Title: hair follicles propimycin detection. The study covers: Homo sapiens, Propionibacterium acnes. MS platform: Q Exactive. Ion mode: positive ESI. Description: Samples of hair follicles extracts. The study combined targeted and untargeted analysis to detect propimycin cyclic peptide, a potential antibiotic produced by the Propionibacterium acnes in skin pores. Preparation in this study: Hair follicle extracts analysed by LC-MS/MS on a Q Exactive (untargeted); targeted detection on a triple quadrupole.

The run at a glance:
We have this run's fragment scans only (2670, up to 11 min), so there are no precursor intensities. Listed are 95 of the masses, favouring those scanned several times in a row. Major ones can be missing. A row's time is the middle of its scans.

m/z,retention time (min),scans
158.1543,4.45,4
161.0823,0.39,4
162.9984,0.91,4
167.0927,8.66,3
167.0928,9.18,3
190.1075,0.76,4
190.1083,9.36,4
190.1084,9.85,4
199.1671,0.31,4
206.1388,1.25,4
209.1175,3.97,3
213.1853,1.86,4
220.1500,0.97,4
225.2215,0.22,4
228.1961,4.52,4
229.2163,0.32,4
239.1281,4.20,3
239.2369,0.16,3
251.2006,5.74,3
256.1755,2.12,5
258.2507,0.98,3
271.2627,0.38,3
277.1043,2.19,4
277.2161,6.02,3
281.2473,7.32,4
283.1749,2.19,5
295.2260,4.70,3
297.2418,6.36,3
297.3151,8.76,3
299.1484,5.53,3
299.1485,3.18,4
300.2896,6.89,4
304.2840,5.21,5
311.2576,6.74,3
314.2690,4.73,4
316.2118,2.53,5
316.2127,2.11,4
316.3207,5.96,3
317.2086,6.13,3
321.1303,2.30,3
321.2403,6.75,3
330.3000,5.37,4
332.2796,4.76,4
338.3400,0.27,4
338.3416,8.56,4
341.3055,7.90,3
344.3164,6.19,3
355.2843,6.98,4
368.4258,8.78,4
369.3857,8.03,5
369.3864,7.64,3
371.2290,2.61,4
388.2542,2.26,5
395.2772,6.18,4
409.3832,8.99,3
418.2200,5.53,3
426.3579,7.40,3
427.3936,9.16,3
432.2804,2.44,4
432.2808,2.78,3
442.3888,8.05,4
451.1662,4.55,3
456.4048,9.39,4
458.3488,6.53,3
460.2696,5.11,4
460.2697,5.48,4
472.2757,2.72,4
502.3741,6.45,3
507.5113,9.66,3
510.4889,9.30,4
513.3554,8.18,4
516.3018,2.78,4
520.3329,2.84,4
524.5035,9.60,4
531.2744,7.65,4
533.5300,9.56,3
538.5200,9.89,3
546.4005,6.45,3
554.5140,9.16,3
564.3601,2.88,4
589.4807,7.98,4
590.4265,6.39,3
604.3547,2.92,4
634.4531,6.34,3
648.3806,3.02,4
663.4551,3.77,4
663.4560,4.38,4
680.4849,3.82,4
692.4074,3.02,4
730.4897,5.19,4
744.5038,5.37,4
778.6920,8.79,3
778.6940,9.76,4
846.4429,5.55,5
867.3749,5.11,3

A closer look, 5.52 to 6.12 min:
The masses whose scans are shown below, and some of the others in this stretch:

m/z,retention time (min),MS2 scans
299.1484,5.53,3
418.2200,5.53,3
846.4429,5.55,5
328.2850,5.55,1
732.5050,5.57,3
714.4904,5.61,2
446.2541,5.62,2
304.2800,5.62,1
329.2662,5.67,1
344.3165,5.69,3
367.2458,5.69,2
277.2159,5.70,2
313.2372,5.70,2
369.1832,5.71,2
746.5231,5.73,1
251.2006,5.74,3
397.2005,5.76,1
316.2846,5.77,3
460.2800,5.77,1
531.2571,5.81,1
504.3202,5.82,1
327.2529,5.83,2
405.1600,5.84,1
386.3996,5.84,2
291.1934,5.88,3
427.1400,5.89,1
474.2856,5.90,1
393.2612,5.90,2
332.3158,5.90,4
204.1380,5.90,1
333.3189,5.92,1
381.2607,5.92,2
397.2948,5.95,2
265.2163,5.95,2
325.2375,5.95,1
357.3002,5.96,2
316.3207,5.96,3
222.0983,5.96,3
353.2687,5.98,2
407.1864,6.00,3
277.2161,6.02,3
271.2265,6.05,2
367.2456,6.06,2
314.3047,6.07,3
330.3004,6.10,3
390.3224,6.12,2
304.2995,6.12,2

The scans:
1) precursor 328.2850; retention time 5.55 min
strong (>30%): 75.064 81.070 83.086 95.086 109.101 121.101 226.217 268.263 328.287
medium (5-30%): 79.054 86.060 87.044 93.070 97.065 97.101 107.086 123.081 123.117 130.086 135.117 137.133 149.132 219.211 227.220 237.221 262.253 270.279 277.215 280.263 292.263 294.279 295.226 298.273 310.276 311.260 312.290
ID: Best ion formula, uncertain: C19H38NO3+. This scan alone may not settle the call. Estimated probability 0.81.
Assigned peaks:
- 79.054 C6H7+
- 81.070 C6H9+
- 83.086 C6H11+
- 86.060 C4H8NO+
- 87.044 C4H7O2+
- 93.070 C7H9+
- 95.086 C7H11+
- 97.065 C6H9O+
- 97.101 C7H13+
- 107.086 C8H11+
- 109.101 C8H13+
- 123.081 C8H11O+
- 130.086 C6H12NO2+
- 137.133 C10H17+
- 149.132 C11H17+
- 219.211 C16H27+
- 226.217 C14H28NO+
- 237.221 C16H29O+ (loss of C3H9NO2)
- 262.253 C18H32N+
- 268.263 C17H34NO+ (loss of C2H4O2)
- 270.279 C17H36NO+ (loss of C2H2O2)
- 280.263 C18H34NO+ (loss of CH4O2)
- 292.263 C19H34NO+ (loss of 2 H2O)
- 298.273 C18H36NO2+ (loss of CH2O)
- 310.276 C19H36NO2+ (loss of H2O)
- 328.287 precursor

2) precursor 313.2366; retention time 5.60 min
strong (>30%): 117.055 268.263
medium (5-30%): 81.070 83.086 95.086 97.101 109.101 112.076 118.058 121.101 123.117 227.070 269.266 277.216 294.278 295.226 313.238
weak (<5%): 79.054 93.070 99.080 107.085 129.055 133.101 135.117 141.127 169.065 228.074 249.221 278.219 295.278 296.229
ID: Ion formula C18H33O4+; adduct and structure open. Estimated probability 0.98.
Assigned peaks:
- 81.070 C6H9+
- 83.086 C6H11+
- 93.070 C7H9+
- 95.086 C7H11+
- 97.101 C7H13+
- 109.101 C8H13+
- 117.055 C5H9O3+
- 141.127 C9H17O+
- 277.216 C18H29O2+ (loss of 2 H2O)
- 295.226 C18H31O3+ (loss of H2O)
- 313.238 precursor

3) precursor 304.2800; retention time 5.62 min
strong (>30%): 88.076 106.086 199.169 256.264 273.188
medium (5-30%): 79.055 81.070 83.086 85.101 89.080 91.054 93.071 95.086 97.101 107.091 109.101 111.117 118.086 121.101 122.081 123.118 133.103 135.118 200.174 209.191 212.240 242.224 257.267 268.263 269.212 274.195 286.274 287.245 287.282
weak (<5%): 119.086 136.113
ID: Fragments with one fitting formula: 97.101 C7H13+, 95.086 C7H11+, 91.054 C7H7+, 88.076 C4H10NO+, 85.101 C6H13+, 83.086 C6H11+, 81.070 C6H9+, 79.055 C6H7+. Often a marker: 91.054 (benzyl or tropylium); isomers are possible.

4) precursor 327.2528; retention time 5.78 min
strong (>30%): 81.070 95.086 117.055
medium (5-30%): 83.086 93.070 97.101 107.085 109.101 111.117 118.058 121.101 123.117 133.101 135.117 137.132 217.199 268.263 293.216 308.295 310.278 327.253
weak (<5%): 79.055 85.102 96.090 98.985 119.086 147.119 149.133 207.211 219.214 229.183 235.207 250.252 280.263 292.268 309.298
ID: Ion formula C19H35O4+; adduct and structure open. Estimated probability 0.98.
Assigned peaks:
- 79.055 C6H7+
- 81.070 C6H9+
- 83.086 C6H11+
- 93.070 C7H9+
- 95.086 C7H11+
- 97.101 C7H13+
- 107.085 C8H11+
- 109.101 C8H13+
- 111.117 C8H15+
- 117.055 C5H9O3+
- 119.086 C9H11+
- 133.101 C10H13+
- 137.132 C10H17+
- 149.133 C11H17+
- 207.211 C15H27+
- 235.207 C16H27O+ (loss of C3H8O3)
- 327.253 precursor

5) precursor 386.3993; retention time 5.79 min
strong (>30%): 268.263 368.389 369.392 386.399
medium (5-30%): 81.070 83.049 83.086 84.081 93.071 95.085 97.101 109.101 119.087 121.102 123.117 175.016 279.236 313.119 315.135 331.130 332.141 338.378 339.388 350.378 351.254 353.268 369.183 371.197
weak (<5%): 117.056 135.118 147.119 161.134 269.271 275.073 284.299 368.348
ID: Likely formula C24H51NO2 ([M+H]+, ion C24H52NO2+). Estimated probability 0.92.
Assigned peaks:
- 81.070 C6H9+
- 83.049 C5H7O+
- 83.086 C6H11+
- 84.081 C5H10N+
- 93.071 C7H9+
- 95.085 C7H11+
- 97.101 C7H13+
- 109.101 C8H13+
- 338.378 C23H48N+ (loss of CH4O2)
- 350.378 C24H48N+ (loss of 2 H2O)
- 368.389 C24H50NO+ (loss of H2O)
- 386.399 precursor

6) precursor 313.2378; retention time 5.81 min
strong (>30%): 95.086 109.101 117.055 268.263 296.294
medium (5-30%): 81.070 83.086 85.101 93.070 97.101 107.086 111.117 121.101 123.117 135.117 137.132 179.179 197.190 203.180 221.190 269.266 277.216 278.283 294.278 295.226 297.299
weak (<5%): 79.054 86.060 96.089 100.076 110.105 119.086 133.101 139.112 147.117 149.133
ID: Best ion formula, uncertain: C18H33O4+. This scan alone may not settle the call. Estimated probability 0.86.
Assigned peaks:
- 79.054 C6H7+
- 81.070 C6H9+
- 83.086 C6H11+
- 85.101 C6H13+
- 93.070 C7H9+
- 95.086 C7H11+
- 97.101 C7H13+
- 107.086 C8H11+
- 109.101 C8H13+
- 111.117 C8H15+
- 117.055 C5H9O3+
- 119.086 C9H11+
- 137.132 C10H17+
- 147.117 C11H15+
- 149.133 C11H17+
- 179.179 C13H23+
- 197.190 C13H25O+
- 203.180 C15H23+
- 221.190 C15H25O+ (loss of C3H8O3)
- 277.216 C18H29O2+ (loss of 2 H2O)
- 295.226 C18H31O3+ (loss of H2O)

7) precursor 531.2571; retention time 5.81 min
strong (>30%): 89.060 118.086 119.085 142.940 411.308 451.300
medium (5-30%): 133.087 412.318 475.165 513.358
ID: Precursor loses SO3 to 451.300. Fragments with one fitting formula: 119.085 C9H11+, 118.086 C5H12NO2+, 89.060 C4H9O2+. Often a marker: 89.060 (polyethylene glycol unit); isomers are possible.

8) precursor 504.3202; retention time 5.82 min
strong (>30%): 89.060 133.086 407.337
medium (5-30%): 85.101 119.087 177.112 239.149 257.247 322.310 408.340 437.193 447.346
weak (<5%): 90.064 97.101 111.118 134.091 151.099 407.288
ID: Likely C12-alkyl-5-ethoxy-sulfate, CCCCCCCCCCCCOCCOCCOCCOCCOCCOS(=O)(=O)O or a close isomer (C22H46O9S, [M+NH4]+). Estimated probability 0.72. Likely class: Organic sulfuric acids and derivatives.
Assigned peaks:
- 85.101 C6H13+
- 89.060 C4H9O2+
- 97.101 C7H13+
- 133.086 C6H13O3+
- 177.112 C8H17O4+
- 239.149 C10H23O6+
- 257.247 C16H33O2+
- 322.310 C21H40NO+
- 407.337 C22H47O6+ (loss of H3NO3S)

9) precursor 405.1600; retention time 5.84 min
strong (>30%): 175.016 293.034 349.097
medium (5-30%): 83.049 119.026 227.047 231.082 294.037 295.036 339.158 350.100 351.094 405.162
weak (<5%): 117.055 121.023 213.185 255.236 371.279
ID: Precursor loses C4H8 to 349.097. Fragments with one fitting formula: 83.049 C5H7O+.

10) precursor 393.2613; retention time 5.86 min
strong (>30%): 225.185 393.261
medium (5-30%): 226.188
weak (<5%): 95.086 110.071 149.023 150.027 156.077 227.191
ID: Best ion formula, uncertain: C21H38NaO5+. Another ion of the same compound would help confirm this. Estimated probability 0.64.
Assigned peaks:
- 225.185 C14H25O2+
- 393.261 precursor

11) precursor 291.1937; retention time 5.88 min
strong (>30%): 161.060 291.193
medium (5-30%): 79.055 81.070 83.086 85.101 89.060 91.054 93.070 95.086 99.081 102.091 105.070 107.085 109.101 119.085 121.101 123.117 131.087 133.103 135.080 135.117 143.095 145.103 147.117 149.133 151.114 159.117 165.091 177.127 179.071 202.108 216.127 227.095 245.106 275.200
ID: Fragments with one fitting formula: 149.133 C11H17+, 147.117 C11H15+, 119.085 C9H11+, 109.101 C8H13+, 107.085 C8H11+, 105.070 C8H9+, 99.081 C6H11O+, 95.086 C7H11+, 93.070 C7H9+, 91.054 C7H7+, 89.060 C4H9O2+, 85.101 C6H13+, 83.086 C6H11+, 81.070 C6H9+, 79.055 C6H7+. Often a marker: 91.054 (benzyl or tropylium), 89.060 (polyethylene glycol unit); isomers are possible.

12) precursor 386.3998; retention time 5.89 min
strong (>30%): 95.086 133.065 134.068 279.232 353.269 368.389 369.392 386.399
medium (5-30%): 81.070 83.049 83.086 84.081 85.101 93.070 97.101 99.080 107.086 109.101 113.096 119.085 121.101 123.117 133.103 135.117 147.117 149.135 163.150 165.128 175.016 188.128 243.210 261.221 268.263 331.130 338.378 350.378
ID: Likely formula C24H51NO2 ([M+H]+, ion C24H52NO2+).

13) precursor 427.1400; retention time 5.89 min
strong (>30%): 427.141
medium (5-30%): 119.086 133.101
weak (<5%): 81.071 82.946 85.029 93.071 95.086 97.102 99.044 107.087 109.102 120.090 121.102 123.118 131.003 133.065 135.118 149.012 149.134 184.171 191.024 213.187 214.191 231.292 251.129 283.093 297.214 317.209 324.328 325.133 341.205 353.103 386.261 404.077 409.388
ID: Fragments with one fitting formula: 133.101 C10H13+, 119.086 C9H11+, 99.044 C5H7O2+, 95.086 C7H11+, 93.071 C7H9+, 85.029 C4H5O2+, 81.071 C6H9+.

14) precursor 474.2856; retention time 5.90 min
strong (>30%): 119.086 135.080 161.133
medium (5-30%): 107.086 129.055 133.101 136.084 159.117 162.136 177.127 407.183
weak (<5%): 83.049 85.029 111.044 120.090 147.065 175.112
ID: Likely formula C27H36O6 ([M+NH4]+, ion C27H40NO6+). Estimated probability 0.82.
Assigned peaks:
- 107.086 C8H11+
- 111.044 C6H7O2+
- 119.086 C9H11+
- 129.055 C6H9O3+
- 133.101 C10H13+
- 135.080 C9H11O+
- 159.117 C12H15+
- 161.133 C12H17+
- 177.127 C12H17O+

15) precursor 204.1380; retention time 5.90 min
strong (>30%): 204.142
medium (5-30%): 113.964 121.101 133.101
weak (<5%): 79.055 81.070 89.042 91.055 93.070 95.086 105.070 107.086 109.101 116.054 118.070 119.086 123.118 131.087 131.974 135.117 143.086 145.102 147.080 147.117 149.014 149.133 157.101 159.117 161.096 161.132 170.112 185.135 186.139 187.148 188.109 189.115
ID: Precursor loses HNCO to 161.132, CH3NO to 159.117. Fragments with one fitting formula: 161.132 C12H17+, 159.117 C12H15+, 157.101 C12H13+, 149.133 C11H17+, 147.117 C11H15+, 145.102 C11H13+, 143.086 C11H11+, 133.101 C10H13+, 119.086 C9H11+, 109.101 C8H13+, 107.086 C8H11+, 105.070 C8H9+, 95.086 C7H11+, 93.070 C7H9+, 91.055 C7H7+, 81.070 C6H9+, 79.055 C6H7+. Often a marker: 91.055 (benzyl or tropylium); isomers are possible.

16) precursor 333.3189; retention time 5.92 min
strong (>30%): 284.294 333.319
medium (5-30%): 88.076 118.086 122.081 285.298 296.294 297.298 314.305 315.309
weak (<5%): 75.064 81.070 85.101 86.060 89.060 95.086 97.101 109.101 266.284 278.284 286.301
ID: Precursor loses H2O to 315.309, 2 H2O to 297.298. Fragments with one fitting formula: 122.081 C4H12NO3+, 118.086 C5H12NO2+, 95.086 C7H11+, 88.076 C4H10NO+, 86.060 C4H8NO+, 85.101 C6H13+, 81.070 C6H9+.

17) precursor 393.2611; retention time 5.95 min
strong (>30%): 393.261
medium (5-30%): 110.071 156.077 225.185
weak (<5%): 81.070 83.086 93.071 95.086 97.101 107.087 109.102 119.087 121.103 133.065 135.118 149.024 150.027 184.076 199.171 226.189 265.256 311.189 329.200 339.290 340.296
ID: Best ion formula, uncertain: C21H38NaO5+. Another ion of the same compound would help confirm this.

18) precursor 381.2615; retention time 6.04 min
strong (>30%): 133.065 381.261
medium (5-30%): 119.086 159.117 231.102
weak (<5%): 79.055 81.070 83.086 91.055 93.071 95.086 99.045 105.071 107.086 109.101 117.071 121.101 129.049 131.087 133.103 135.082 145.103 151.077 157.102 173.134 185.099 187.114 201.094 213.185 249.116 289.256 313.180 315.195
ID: Fragments with one fitting formula: 159.117 C12H15+, 119.086 C9H11+, 109.101 C8H13+, 107.086 C8H11+, 95.086 C7H11+, 93.071 C7H9+, 83.086 C6H11+, 81.070 C6H9+, 79.055 C6H7+. Ranked ion formulas (unconfirmed): C22H37O5+, score 0.15.

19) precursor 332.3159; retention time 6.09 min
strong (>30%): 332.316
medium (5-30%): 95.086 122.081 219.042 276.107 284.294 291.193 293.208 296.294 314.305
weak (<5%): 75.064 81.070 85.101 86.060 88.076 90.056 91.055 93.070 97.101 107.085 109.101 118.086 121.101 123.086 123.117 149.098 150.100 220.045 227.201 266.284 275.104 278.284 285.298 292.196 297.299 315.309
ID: Best ion formula, uncertain: C19H42NO3+. Estimated probability 0.60.
Assigned peaks:
- 81.070 C6H9+
- 85.101 C6H13+
- 86.060 C4H8NO+
- 88.076 C4H10NO+
- 90.056 C3H8NO2+
- 91.055 C7H7+
- 93.070 C7H9+
- 95.086 C7H11+
- 97.101 C7H13+
- 107.085 C8H11+
- 109.101 C8H13+
- 118.086 C5H12NO2+
- 122.081 C4H12NO3+
- 266.284 C18H36N+
- 278.284 C19H36N+ (loss of 3 H2O)
- 284.294 C18H38NO+ (loss of CH4O2)
- 296.294 C19H38NO+ (loss of 2 H2O)
- 314.305 C19H40NO2+ (loss of H2O)
- 332.316 precursor

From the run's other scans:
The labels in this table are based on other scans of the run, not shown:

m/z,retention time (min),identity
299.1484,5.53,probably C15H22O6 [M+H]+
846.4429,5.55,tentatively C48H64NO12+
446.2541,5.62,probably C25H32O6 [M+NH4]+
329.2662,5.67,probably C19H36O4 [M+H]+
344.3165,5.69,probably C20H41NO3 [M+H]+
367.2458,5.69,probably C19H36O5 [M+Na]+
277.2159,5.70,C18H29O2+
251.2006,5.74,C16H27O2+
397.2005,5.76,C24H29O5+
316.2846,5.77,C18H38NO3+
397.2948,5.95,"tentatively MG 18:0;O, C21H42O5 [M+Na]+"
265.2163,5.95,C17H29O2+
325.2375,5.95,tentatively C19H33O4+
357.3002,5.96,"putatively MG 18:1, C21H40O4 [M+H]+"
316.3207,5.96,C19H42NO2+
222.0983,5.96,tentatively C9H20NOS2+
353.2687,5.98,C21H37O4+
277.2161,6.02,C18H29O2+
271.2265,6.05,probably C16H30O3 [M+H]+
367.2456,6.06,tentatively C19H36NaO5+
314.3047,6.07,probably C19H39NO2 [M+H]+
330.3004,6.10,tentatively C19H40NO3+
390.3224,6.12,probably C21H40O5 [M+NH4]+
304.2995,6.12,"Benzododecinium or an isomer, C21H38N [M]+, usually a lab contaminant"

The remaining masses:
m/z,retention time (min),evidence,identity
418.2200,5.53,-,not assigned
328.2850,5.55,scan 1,tentatively C19H38NO3+
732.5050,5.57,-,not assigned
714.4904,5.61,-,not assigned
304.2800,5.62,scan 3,not assigned
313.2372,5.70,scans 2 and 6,C18H33O4+
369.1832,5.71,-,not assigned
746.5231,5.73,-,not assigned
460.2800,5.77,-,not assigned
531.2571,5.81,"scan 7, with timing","probably [M+2Na-H]+ of the molecule that gives 504.3202 (likely C12-alkyl-5-ethoxy-sulfate or an isomer), usually a lab contaminant"
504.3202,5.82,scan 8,"likely C12-alkyl-5-ethoxy-sulfate or an isomer, C22H46O9S [M+NH4]+, usually a lab contaminant"
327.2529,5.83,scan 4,C19H35O4+
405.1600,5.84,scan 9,not assigned
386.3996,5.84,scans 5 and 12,probably C24H51NO2 [M+H]+
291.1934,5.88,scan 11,not assigned
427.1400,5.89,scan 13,not assigned
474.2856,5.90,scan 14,probably C27H36O6 [M+NH4]+
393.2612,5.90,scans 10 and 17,tentatively C21H38NaO5+
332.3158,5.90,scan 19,tentatively C19H42NO3+
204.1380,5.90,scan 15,not assigned
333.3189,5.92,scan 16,not assigned
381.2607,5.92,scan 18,not assigned
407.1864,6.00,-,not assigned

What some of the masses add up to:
- At 5.82 min, 2 masses probably come from one molecule, likely C12-alkyl-5-ethoxy-sulfate or an isomer (C22H46O9S), usually a lab contaminant: 504.3202 [M+NH4]+ and 531.2571 [M+2Na-H]+.